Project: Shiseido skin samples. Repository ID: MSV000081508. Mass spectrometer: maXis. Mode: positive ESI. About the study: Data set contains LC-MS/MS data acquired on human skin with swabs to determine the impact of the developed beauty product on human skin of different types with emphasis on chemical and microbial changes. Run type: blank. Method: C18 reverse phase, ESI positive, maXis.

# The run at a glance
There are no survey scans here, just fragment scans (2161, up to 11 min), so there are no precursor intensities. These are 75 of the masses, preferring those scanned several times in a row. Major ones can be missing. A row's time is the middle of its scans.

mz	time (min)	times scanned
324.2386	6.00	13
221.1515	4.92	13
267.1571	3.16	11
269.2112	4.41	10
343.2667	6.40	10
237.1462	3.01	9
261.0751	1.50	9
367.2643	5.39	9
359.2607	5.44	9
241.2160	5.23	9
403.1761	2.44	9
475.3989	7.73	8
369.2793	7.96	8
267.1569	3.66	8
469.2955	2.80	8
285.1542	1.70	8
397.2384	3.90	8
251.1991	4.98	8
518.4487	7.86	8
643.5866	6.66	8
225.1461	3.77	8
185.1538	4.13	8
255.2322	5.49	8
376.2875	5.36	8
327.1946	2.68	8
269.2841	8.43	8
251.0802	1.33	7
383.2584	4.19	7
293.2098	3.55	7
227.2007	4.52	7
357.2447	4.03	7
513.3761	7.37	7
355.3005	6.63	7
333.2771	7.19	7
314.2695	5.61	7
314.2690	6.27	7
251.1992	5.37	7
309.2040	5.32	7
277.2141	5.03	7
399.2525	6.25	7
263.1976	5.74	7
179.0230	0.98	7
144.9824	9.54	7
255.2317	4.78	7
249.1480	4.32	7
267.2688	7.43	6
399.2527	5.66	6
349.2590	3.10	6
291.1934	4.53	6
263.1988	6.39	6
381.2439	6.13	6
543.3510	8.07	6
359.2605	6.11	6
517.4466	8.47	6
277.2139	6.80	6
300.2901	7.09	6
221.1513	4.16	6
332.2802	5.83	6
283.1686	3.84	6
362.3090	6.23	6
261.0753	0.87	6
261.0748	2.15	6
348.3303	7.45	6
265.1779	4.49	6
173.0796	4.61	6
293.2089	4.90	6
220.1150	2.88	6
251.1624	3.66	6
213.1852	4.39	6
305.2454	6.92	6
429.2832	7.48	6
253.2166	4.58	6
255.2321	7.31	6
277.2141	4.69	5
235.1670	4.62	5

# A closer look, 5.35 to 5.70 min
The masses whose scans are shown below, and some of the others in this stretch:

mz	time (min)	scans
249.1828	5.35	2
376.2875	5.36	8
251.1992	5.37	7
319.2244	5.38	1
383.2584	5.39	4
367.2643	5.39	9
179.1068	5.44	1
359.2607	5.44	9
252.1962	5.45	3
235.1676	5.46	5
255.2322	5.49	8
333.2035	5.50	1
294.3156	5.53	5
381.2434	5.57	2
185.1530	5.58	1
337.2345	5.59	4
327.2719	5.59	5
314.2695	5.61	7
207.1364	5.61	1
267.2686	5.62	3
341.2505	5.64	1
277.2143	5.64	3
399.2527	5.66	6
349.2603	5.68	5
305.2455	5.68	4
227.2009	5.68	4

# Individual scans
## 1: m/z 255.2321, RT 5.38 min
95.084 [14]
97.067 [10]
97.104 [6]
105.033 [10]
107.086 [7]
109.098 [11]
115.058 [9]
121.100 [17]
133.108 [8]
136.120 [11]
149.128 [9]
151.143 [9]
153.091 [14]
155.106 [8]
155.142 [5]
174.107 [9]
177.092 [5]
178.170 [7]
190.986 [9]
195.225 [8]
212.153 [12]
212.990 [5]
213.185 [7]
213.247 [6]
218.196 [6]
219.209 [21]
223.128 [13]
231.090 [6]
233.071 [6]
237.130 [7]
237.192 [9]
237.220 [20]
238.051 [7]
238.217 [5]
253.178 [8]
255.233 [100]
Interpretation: Tentative composition C16H31O2+.

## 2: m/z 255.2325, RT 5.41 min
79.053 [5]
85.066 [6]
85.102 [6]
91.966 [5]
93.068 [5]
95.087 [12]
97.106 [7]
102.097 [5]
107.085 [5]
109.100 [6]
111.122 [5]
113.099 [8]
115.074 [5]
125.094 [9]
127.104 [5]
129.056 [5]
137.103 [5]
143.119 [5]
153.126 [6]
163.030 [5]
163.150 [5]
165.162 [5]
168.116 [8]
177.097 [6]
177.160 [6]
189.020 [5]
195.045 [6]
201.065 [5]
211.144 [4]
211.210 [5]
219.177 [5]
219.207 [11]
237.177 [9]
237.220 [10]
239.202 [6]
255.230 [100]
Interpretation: Tentative composition C16H31O2+.

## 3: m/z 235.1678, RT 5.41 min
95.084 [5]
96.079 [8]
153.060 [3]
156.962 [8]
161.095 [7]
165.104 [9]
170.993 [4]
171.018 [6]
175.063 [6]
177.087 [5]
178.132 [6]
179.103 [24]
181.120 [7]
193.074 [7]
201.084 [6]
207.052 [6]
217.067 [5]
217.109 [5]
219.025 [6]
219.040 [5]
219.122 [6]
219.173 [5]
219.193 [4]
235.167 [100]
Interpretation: Tentative composition C15H23O2+. Another ion of the same compound would help confirm this.

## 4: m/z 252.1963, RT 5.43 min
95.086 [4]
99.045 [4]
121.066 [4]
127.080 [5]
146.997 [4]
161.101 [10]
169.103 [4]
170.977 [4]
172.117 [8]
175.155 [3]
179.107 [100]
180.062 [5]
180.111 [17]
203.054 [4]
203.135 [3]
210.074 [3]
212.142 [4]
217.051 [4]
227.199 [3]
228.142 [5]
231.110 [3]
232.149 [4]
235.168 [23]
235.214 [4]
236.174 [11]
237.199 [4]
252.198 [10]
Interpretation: Tentative composition C15H26NO2+. (p = 0.88).
Annotated peaks: 95.086 C7H11+; 99.045 C5H7O2+; 179.107 C11H15O2+; 235.168 C15H23O2+; 252.198 C15H26NO2+ (precursor)

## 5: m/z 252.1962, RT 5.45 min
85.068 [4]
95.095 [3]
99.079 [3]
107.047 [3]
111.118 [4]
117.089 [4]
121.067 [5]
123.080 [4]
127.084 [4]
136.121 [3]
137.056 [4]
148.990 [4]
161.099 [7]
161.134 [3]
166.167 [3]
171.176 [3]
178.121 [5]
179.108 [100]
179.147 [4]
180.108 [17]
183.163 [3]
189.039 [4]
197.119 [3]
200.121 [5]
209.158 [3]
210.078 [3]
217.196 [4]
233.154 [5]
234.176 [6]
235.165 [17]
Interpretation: Tentative composition C15H26NO2+. (p = 0.81).
Annotated peaks: 123.080 C8H11O+; 178.121 C11H16NO+; 179.108 C11H15O2+

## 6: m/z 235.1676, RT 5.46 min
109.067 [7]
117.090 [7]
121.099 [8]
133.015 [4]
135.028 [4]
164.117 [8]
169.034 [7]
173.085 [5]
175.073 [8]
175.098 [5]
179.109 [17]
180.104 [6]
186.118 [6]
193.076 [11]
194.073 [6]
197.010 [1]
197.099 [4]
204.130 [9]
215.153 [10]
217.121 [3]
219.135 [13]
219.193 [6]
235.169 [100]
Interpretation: Tentative composition C15H23O2+. Another ion of the same compound would help confirm this.

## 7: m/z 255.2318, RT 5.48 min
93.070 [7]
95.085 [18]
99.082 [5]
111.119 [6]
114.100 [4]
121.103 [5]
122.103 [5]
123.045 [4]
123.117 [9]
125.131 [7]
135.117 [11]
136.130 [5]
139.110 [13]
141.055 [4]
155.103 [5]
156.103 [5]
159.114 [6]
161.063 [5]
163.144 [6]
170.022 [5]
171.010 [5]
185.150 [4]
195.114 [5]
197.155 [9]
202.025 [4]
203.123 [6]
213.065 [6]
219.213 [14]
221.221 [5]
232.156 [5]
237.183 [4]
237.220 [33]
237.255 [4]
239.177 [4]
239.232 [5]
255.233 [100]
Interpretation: Ion formula C16H31O2+; adduct and structure open.

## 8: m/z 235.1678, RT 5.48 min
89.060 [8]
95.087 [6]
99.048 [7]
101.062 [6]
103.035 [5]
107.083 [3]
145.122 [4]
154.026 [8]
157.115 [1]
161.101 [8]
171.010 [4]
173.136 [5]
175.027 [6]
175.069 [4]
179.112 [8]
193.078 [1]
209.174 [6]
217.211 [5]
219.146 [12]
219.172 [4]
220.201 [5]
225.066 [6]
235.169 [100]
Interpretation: Tentative composition C15H23O2+. Another ion of the same compound would help confirm this.

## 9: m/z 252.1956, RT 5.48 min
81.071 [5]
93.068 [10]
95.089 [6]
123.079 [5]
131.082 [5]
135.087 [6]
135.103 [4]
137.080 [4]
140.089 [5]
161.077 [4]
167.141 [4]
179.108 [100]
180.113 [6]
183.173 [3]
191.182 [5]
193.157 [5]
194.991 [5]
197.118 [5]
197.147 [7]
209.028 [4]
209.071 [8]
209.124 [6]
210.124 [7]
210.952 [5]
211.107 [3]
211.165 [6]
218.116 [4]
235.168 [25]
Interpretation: Tentative composition C15H26NO2+. (p = 0.81).
Annotated peaks: 81.071 C6H9+; 123.079 C8H11O+; 179.108 C11H15O2+; 193.157 C13H21O+; 235.168 C15H23O2+

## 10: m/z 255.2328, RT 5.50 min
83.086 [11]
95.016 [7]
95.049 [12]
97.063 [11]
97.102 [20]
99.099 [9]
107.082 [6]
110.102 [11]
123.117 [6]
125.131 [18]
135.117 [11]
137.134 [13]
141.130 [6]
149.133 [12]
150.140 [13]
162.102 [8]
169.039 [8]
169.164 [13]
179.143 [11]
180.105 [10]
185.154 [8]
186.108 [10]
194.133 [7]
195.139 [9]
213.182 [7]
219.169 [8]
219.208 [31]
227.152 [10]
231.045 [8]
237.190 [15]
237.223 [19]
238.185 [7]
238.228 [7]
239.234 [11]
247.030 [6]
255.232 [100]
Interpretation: Ion formula C16H31O2+; adduct and structure open.

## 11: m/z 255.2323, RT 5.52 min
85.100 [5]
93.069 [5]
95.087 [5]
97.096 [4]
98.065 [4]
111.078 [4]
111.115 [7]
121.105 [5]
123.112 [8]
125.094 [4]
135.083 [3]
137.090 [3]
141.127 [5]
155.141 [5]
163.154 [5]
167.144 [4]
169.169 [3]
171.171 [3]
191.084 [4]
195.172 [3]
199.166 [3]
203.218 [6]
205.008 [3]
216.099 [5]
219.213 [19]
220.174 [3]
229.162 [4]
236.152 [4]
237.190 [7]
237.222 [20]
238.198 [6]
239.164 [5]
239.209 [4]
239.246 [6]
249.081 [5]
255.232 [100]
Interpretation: Ion formula C16H31O2+; adduct and structure open.

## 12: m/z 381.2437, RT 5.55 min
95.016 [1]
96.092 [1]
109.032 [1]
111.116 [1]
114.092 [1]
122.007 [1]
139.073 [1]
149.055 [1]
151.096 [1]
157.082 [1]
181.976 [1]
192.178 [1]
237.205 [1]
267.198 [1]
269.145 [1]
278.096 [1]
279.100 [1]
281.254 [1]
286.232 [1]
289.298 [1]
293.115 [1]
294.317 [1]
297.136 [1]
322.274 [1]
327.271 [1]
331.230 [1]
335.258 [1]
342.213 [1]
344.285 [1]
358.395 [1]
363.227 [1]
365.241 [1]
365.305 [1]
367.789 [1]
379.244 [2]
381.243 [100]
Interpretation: Tentative composition C23H34NaO3+. Another ion of the same compound would help confirm this.

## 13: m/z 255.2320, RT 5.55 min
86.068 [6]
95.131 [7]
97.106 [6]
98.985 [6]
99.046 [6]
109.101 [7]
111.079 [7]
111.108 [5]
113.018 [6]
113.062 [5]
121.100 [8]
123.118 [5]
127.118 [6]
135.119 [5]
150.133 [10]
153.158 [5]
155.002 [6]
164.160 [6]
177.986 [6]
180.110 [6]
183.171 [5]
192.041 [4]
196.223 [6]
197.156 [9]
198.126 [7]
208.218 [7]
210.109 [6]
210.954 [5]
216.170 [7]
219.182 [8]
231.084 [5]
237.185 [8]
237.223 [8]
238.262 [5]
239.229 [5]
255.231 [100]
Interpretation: Tentative composition C16H31O2+.

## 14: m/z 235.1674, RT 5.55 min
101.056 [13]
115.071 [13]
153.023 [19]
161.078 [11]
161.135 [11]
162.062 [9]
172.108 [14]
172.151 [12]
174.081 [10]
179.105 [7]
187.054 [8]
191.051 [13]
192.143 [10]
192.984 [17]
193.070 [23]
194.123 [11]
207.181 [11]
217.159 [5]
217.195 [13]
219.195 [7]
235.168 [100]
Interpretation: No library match. No formula scored well. Losses from the precursor: H2O to 217.159, C4H8 to 179.105.

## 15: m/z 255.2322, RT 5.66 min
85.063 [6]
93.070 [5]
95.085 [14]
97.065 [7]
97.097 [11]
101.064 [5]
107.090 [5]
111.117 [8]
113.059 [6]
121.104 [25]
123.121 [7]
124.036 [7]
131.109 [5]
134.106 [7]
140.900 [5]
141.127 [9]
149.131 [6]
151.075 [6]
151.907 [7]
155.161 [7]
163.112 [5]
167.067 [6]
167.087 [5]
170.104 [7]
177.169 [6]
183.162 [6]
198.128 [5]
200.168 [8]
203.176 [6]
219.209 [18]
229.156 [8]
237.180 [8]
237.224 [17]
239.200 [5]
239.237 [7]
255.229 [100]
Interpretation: Ion formula C16H31O2+; adduct and structure open.

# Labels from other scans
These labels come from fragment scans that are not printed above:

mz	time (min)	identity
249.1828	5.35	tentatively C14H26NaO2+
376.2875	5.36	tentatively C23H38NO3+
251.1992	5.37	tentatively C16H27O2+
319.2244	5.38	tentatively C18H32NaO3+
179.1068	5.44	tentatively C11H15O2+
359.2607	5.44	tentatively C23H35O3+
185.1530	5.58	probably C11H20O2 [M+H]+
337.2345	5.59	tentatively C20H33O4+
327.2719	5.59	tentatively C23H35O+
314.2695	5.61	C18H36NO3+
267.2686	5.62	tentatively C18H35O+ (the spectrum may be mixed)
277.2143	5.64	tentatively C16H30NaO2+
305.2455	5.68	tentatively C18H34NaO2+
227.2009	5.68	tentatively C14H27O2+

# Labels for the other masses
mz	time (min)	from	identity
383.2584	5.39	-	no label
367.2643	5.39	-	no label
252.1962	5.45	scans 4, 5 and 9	tentatively C15H26NO2+
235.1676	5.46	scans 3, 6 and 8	tentatively C15H23O2+
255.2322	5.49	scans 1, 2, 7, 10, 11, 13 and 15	tentatively C16H31O2+
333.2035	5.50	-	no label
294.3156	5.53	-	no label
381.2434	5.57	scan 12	tentatively C23H34NaO3+
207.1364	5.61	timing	probably [M+Na]+ of the molecule that gives 185.1530 (C11H20O2)
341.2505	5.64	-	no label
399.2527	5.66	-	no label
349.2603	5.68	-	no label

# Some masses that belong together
- At 5.58 min, 2 masses probably come from one molecule, C11H20O2: 185.1530 [M+H]+ and 207.1364 [M+Na]+.